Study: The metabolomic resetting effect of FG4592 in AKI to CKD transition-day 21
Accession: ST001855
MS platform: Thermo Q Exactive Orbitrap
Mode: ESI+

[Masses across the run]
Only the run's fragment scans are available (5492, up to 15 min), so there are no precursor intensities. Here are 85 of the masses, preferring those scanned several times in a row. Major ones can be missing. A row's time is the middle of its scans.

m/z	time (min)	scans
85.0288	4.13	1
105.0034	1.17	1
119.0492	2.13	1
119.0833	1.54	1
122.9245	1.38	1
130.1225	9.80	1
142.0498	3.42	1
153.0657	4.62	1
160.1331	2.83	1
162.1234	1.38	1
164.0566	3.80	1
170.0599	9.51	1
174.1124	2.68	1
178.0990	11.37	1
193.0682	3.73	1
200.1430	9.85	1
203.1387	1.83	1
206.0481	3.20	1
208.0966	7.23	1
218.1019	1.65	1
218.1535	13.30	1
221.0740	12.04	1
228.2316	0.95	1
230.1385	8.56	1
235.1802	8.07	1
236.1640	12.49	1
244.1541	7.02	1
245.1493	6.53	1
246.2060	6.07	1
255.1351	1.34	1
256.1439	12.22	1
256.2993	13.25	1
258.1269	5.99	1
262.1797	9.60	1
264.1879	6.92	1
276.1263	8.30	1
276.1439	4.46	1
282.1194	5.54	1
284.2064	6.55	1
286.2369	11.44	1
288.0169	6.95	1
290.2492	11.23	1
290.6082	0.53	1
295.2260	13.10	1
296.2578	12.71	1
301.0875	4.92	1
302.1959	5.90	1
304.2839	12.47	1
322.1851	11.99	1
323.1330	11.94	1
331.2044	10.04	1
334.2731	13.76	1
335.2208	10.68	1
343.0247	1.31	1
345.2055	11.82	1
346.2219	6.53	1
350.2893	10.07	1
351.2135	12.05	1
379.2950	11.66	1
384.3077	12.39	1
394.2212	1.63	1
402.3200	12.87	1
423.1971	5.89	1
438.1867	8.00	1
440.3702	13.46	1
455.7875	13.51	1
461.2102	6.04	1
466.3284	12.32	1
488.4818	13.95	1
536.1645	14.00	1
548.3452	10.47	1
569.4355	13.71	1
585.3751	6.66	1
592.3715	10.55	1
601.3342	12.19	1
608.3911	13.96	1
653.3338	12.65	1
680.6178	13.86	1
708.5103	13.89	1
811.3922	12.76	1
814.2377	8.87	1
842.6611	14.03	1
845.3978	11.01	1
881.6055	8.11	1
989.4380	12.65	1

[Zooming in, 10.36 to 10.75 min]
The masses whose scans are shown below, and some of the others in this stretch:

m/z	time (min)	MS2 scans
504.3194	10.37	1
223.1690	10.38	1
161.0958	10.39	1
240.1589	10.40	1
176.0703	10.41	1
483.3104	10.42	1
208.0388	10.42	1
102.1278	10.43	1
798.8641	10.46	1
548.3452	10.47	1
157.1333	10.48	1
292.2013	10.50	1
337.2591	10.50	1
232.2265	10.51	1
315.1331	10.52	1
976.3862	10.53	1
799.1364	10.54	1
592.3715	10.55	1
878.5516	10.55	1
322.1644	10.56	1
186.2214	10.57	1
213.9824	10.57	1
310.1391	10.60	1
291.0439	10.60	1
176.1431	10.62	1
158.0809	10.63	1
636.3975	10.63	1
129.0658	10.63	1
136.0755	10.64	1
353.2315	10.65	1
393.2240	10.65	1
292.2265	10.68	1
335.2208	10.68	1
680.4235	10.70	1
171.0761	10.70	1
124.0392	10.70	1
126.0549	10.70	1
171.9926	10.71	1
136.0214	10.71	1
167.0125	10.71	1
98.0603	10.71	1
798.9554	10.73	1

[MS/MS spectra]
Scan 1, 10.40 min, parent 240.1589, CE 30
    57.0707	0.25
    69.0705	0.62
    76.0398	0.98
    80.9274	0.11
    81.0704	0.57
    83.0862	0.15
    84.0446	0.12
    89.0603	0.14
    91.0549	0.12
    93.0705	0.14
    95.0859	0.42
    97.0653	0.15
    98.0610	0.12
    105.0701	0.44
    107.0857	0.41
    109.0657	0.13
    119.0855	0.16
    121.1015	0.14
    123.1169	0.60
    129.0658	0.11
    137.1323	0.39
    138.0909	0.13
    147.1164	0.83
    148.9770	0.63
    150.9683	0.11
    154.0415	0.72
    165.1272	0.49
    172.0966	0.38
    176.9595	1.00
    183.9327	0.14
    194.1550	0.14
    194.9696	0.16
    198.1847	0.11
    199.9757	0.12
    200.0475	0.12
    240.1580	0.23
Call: Likely formula C13H21NO3 ([M+H]+, ion C13H22NO3+). Confidence 0.91. Likely class: Carboxylic acids and derivatives.
Assigned peaks:
- 240.1580 C13H22NO3+ (precursor)
- 194.1550 C12H20NO+ loss of CH2O2
- 172.0966 C8H14NO3+ loss of C5H8
- 165.1272 C11H17O+ loss of C2H5NO2
- 147.1164 C11H15+ loss of C2H7NO3
- 138.0909 C8H12NO+
- 137.1323 C10H17+
- 123.1169 C9H15+
- 121.1015 C9H13+
- 119.0855 C9H11+
- 109.0657 C7H9O+
- 107.0857 C8H11+
- 105.0701 C8H9+
- 98.0610 C5H8NO+
- 97.0653 C6H9O+
- 95.0859 C7H11+
- 93.0705 C7H9+
- 91.0549 C7H7+
- 84.0446 C4H6NO+
- 83.0862 C6H11+
- 81.0704 C6H9+
- 76.0398 C2H6NO2+
- 69.0705 C5H9+
- 57.0707 C4H9+
Ranked candidates for C13H21NO3 [M+H]+:
- CC(C)=CCCC(C)=CCC(=O)NCC(=O)O (in silico) 0.10
- not listed 0.90

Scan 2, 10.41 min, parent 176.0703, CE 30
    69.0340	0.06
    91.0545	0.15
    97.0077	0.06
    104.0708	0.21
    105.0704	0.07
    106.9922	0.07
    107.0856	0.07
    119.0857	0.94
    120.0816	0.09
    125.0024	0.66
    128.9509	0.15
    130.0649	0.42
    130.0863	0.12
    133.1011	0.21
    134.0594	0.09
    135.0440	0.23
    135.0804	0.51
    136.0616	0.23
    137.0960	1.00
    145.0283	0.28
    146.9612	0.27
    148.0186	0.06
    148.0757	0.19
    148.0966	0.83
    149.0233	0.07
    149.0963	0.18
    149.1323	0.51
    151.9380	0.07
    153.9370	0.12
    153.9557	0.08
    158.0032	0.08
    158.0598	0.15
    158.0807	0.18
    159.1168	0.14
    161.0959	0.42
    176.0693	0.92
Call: Tentative composition C10H10NO2+. Much of the strong signal is not assigned to this ion.

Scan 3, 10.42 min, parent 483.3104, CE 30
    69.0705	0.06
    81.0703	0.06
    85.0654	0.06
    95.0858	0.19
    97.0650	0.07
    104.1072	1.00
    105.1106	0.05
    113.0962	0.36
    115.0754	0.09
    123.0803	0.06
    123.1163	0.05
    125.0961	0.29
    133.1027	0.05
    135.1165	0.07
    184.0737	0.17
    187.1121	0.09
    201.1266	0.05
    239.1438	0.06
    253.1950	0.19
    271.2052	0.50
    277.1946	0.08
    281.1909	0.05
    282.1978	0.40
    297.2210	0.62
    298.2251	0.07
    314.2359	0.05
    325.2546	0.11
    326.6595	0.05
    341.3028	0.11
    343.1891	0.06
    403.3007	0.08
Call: Small ions: 135.1165 C10H15+, 125.0961 C8H13O+, 123.0803 C8H11O+, 115.0754 C6H11O2+, 113.0962 C7H13O+, 104.1072 C5H14NO+, 97.0650 C6H9O+, 95.0858 C7H11+, 85.0654 C5H9O+, 81.0703 C6H9+, 69.0705 C5H9+.

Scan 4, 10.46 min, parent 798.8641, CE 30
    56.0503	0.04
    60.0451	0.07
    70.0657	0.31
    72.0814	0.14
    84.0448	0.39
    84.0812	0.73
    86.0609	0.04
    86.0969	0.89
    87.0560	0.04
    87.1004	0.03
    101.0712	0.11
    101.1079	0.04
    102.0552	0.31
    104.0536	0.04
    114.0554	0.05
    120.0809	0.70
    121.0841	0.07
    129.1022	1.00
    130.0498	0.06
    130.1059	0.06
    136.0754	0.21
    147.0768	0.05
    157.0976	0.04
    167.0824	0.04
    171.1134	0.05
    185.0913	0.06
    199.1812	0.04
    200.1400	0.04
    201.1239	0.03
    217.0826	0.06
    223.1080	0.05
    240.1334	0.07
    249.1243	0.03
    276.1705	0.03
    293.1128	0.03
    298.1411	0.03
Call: Small ions: 171.1134 C8H15N2O2+, 147.0768 C5H11N2O3+, 130.0498 C5H8NO3+, 129.1022 C6H13N2O+, 120.0809 C8H10N+, 102.0552 C4H8NO2+, 101.0712 C4H9N2O+, 86.0969 C5H12N+, 84.0812 C5H10N+, 84.0448 C4H6NO+, 72.0814 C4H10N+, 70.0657 C4H8N+. The spectrum may be mixed.

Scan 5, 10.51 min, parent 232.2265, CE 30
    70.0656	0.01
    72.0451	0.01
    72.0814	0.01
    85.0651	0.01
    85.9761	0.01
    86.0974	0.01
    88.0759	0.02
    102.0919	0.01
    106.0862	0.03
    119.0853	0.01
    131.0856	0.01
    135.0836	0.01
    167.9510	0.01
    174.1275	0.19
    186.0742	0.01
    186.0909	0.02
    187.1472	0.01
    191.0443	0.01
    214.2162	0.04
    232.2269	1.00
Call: The ion is C13H30NO2+.

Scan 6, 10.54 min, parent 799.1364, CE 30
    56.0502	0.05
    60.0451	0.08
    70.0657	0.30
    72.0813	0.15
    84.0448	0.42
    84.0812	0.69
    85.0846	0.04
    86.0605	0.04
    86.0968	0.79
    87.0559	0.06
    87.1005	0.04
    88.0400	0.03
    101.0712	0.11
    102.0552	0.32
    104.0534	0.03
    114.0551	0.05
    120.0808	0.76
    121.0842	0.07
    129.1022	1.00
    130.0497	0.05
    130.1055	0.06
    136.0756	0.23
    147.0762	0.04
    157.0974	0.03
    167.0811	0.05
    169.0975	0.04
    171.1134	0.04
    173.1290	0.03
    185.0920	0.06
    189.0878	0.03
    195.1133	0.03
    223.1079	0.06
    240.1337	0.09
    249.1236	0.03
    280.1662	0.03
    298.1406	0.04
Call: Small ions: 136.0756 C8H10NO+, 130.0497 C5H8NO3+, 129.1022 C6H13N2O+, 120.0808 C8H10N+, 102.0552 C4H8NO2+, 101.0712 C4H9N2O+, 87.0559 C3H7N2O+, 86.0968 C5H12N+, 84.0812 C5H10N+, 84.0448 C4H6NO+, 72.0813 C4H10N+, 70.0657 C4H8N+, 60.0451 C2H6NO+. The spectrum may be mixed.

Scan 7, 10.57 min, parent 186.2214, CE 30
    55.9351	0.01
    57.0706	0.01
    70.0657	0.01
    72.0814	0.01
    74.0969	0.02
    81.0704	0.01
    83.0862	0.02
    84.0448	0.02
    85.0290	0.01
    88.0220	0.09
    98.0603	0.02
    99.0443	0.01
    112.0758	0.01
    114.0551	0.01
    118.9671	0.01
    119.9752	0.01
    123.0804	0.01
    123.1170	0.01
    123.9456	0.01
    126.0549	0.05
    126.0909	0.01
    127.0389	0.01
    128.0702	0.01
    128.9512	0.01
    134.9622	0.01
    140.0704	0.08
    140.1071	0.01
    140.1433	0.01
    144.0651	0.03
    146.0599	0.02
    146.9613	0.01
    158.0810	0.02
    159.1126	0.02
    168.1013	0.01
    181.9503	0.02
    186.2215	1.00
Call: Tentative composition C12H28N+. The call may need more than this one scan. The spectrum may be mixed.

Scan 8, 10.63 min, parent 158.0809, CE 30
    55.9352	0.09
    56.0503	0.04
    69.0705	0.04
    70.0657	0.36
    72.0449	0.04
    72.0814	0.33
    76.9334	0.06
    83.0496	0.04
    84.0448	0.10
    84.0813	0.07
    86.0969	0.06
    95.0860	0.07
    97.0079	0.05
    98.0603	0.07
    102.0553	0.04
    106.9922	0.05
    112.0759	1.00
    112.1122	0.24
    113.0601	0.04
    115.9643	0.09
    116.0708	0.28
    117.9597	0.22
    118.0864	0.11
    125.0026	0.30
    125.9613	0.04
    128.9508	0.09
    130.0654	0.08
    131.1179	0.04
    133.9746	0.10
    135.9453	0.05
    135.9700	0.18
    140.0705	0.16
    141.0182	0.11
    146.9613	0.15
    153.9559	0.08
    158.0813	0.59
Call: The ion is C7H12NO3+. Confidence 1.00. Likely class: Carboxylic acids and derivatives.
Assigned peaks:
- 158.0813 C7H12NO3+ (precursor)
- 140.0705 C7H10NO2+ loss of H2O
- 116.0708 C5H10NO2+ loss of C2H2O
- 112.0759 C6H10NO+ loss of CH2O2
- 102.0553 C4H8NO2+ loss of C3H4O
- 98.0603 C5H8NO+ loss of C2H4O2
- 86.0969 C5H12N+ loss of C2O3
- 84.0813 C5H10N+ loss of C2H2O3
- 84.0448 C4H6NO+ loss of C3H6O2
- 83.0496 C5H7O+ loss of C2H5NO2
- 72.0814 C4H10N+ loss of C3H2O3
- 70.0657 C4H8N+ loss of C3H4O3
- 69.0705 C5H9+ loss of C2H3NO3
Ranked candidates for C7H11NO3 [M+H]+:
- N-acetylproline, CC(=O)N1CCCC1C(=O)O 0.10
- not listed 0.90

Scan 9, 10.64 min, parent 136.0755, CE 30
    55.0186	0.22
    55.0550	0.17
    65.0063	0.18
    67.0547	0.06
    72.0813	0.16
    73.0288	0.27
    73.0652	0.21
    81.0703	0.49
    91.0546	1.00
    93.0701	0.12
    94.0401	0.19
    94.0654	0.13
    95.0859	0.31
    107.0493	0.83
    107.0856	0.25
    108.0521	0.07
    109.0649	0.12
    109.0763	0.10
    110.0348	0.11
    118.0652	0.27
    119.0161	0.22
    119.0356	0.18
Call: The ion is C8H10NO+. Possibly formed in the source. Confidence 0.98.
Assigned peaks:
- 118.0652 C8H8N+ loss of H2O
- 109.0649 C7H9O+ loss of HCN
- 107.0493 C7H7O+ loss of CH3N
- 94.0654 C6H8N+ loss of C2H2O
- 93.0701 C7H9+ loss of HNCO
- 91.0546 C7H7+ loss of CH3NO
- 81.0703 C6H9+ loss of C2HNO
- 67.0547 C5H7+ loss of C3H3NO
- 55.0550 C4H7+ loss of C4H3NO
- 55.0186 C3H3O+ loss of C5H7N

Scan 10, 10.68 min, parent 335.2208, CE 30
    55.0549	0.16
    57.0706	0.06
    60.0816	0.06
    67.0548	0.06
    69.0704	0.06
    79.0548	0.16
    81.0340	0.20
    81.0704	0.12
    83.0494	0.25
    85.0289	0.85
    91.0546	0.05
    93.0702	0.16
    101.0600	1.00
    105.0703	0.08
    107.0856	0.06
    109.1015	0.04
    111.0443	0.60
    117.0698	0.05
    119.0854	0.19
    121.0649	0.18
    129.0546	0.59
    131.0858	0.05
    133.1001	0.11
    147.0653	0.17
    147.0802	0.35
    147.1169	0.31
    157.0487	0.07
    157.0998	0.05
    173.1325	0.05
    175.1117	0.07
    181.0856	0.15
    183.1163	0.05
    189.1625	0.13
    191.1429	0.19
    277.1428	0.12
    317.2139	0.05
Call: The ion is C20H31O4+. A better scan would help confirm this. Confidence 0.95.
Assigned peaks:
- 191.1429 C13H19O+
- 183.1163 C14H15+
- 181.0856 C10H13O3+
- 175.1117 C12H15O+
- 173.1325 C13H17+
- 147.1169 C11H15+
- 147.0802 C10H11O+
- 147.0653 C6H11O4+
- 131.0858 C10H11+
- 129.0546 C6H9O3+
- 121.0649 C8H9O+
- 119.0854 C9H11+
- 117.0698 C9H9+
- 111.0443 C6H7O2+
- 109.1015 C8H13+
- 107.0856 C8H11+
- 105.0703 C8H9+
- 101.0600 C5H9O2+
- 93.0702 C7H9+
- 91.0546 C7H7+
- 85.0289 C4H5O2+
- 83.0494 C5H7O+
- 81.0704 C6H9+
- 81.0340 C5H5O+
- 79.0548 C6H7+
- 69.0704 C5H9+
- 67.0548 C5H7+
- 57.0706 C4H9+
- 55.0549 C4H7+

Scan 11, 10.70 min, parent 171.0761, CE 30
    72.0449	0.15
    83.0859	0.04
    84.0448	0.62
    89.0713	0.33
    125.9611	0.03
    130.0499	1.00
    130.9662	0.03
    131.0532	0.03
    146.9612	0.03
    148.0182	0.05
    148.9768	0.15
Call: Tentatively Aceglutamide, CC(=O)NC(CCC(N)=O)C(=O)O (C7H12N2O4, [M+H-H2O]+). Confidence 0.55. The spectrum may be mixed.
Assigned peaks:
- 130.0499 C5H8NO3+ loss of C2H3N
- 89.0713 C3H9N2O+ loss of C4H2O2
- 84.0448 C4H6NO+ loss of C3H5NO2
- 83.0859 C6H11+ loss of CN2O3
- 72.0449 C3H6NO+ loss of C4H5NO2
Ranked candidates for C7H12N2O4 [M+H-H2O]+:
- Aceglutamide, CC(=O)NC(CCC(N)=O)C(=O)O 0.55
- not listed 0.45

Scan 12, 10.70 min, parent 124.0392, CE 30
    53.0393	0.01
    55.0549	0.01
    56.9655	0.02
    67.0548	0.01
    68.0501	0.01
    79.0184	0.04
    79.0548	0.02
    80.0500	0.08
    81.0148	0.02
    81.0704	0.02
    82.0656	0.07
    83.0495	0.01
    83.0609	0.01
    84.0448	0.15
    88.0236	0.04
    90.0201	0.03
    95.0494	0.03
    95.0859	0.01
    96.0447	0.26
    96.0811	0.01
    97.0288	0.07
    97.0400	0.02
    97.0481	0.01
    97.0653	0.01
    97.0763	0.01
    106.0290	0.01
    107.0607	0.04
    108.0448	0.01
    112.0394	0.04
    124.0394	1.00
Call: The ion is C6H6NO2+. Confidence 1.00.
Assigned peaks:
- 124.0394 C6H6NO2+ (precursor)
- 97.0288 C5H5O2+ loss of HCN
- 96.0447 C5H6NO+ loss of CO
- 80.0500 C5H6N+ loss of CO2
- 79.0184 C5H3O+ loss of CH3NO
- 68.0501 C4H6N+ loss of C2O2

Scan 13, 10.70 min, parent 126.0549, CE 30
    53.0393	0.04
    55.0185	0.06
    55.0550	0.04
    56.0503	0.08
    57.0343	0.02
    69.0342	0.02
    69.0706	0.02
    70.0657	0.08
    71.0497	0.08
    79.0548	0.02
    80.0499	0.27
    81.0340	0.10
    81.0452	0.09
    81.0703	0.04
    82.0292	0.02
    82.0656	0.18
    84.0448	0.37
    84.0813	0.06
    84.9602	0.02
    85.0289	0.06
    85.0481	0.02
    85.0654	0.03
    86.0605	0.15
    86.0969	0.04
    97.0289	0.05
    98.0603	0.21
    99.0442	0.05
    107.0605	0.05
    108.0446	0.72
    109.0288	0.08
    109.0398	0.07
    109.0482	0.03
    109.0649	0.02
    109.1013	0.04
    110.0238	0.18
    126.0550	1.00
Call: Likely formula C6H7NO2 ([M+H]+, ion C6H8NO2+). Confidence 0.89.
Assigned peaks:
- 126.0550 C6H8NO2+ (precursor)
- 110.0238 C5H4NO2+ loss of CH4
- 109.0288 C6H5O2+ loss of NH3
- 108.0446 C6H6NO+ loss of H2O
- 99.0442 C5H7O2+ loss of HCN
- 98.0603 C5H8NO+ loss of CO
- 97.0289 C5H5O2+ loss of CH3N
- 85.0289 C4H5O2+ loss of C2H3N
- 84.0448 C4H6NO+ loss of C2H2O
- 82.0656 C5H8N+ loss of CO2
- 81.0340 C5H5O+ loss of CH3NO
- 80.0499 C5H6N+ loss of CH2O2
- 71.0497 C4H7O+ loss of C2HNO
- 70.0657 C4H8N+ loss of C2O2
- 56.0503 C3H6N+ loss of C3H2O2
- 55.0550 C4H7+ loss of C2HNO2
- 55.0185 C3H3O+ loss of C3H5NO
- 53.0393 C4H5+ loss of C2H3NO2
Ranked candidates for C6H7NO2 [M+H]+:
- 4-Aminocatechol, Nc1ccc(O)c(O)c1 0.13
- 3-aminobenzene-1,2-diol, Nc1cccc(O)c1O 0.03
- 4-aminobenzene-1,3-diol, Nc1ccc(O)cc1O 0.03
- not listed 0.81

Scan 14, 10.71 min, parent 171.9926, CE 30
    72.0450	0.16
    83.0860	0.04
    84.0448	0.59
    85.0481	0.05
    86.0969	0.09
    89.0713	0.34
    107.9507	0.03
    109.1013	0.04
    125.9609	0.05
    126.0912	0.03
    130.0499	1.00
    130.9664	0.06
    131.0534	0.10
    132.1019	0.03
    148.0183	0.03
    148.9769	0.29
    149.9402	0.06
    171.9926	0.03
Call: Unassigned. The spectrum may be mixed.

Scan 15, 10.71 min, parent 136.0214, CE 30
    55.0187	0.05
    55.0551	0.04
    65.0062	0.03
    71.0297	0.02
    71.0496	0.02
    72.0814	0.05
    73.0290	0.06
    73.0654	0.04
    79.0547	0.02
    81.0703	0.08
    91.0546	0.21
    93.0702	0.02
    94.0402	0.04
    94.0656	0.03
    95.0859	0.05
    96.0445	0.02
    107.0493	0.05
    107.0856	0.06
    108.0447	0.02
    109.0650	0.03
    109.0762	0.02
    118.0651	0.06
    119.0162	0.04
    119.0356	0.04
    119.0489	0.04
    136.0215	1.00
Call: Tentative composition C7H6NS+. The call may need more than this one scan. The spectrum may be mixed.

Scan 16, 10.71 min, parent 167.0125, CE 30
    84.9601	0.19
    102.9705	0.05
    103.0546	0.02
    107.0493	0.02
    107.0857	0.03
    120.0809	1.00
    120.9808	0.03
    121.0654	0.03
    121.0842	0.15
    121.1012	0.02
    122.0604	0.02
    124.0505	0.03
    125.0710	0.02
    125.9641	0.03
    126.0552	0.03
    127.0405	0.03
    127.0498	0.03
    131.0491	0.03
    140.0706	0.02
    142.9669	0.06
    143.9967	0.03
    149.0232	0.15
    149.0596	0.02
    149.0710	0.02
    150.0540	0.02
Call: No confident match or formula. The spectrum may be mixed.

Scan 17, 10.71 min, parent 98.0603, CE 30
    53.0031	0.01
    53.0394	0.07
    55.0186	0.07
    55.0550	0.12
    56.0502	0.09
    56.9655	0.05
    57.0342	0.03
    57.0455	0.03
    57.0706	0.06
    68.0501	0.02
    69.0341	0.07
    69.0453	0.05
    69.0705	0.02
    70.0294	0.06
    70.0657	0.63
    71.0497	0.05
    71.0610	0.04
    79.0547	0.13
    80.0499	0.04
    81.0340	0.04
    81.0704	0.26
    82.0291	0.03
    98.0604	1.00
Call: Tentative composition C5H8NO+. Confidence 0.66. The spectrum may be mixed.
Assigned peaks:
- 98.0604 C5H8NO+ (precursor)
- 82.0291 C4H4NO+ loss of CH4
- 81.0340 C5H5O+ loss of NH3
- 80.0499 C5H6N+ loss of H2O
- 71.0497 C4H7O+ loss of HCN
- 70.0657 C4H8N+ loss of CO
- 70.0294 C3H4NO+ loss of C2H4
- 69.0341 C4H5O+ loss of CH3N
- 57.0342 C3H5O+ loss of C2H3N
- 56.0502 C3H6N+ loss of C2H2O
- 55.0550 C4H7+ loss of HNCO
- 55.0186 C3H3O+ loss of C2H5N
- 53.0394 C4H5+ loss of CH3NO

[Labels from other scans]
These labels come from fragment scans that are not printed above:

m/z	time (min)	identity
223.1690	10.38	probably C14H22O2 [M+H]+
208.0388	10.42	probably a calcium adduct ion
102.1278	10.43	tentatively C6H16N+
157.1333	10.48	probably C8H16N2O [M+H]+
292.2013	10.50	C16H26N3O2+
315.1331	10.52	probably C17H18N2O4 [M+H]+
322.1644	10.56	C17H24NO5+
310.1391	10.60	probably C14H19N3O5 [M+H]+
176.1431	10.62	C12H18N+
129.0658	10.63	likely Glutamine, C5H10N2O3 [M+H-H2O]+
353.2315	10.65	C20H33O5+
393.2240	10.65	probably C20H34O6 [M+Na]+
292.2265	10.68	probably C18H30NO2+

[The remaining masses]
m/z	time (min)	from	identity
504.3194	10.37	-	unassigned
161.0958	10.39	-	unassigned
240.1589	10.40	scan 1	probably C13H21NO3 [M+H]+
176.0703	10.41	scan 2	tentatively C10H10NO2+ (the spectrum may be mixed)
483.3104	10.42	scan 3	unassigned
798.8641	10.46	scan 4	unassigned
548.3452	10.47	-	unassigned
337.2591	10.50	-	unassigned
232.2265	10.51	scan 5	probably C13H30NO2+
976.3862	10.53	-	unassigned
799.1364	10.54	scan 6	unassigned
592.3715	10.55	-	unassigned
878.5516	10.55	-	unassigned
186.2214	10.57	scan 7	tentatively C12H28N+ (the spectrum may be mixed)
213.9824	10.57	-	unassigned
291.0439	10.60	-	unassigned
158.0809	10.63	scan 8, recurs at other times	C7H12NO3+ (perhaps background, or a peak's tail)
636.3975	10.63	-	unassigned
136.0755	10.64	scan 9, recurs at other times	C8H10NO+ (perhaps background, or a peak's tail)
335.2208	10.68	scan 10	probably C20H31O4+
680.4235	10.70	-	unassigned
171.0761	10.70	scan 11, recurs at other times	tentatively Aceglutamide, C7H12N2O4 [M+H-H2O]+ (the spectrum may be mixed) (perhaps background, or a peak's tail)
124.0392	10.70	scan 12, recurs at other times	C6H6NO2+ (perhaps background, or a peak's tail)
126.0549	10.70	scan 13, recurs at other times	probably C6H7NO2 [M+H]+ (perhaps background, or a peak's tail)
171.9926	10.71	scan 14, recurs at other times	unassigned (perhaps background, or a peak's tail)
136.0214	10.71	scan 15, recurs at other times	tentatively C7H6NS+ (the spectrum may be mixed) (perhaps background, or a peak's tail)
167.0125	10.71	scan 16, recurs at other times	unassigned (perhaps background, or a peak's tail)
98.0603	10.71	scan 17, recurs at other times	tentatively C5H8NO+ (the spectrum may be mixed) (perhaps background, or a peak's tail)
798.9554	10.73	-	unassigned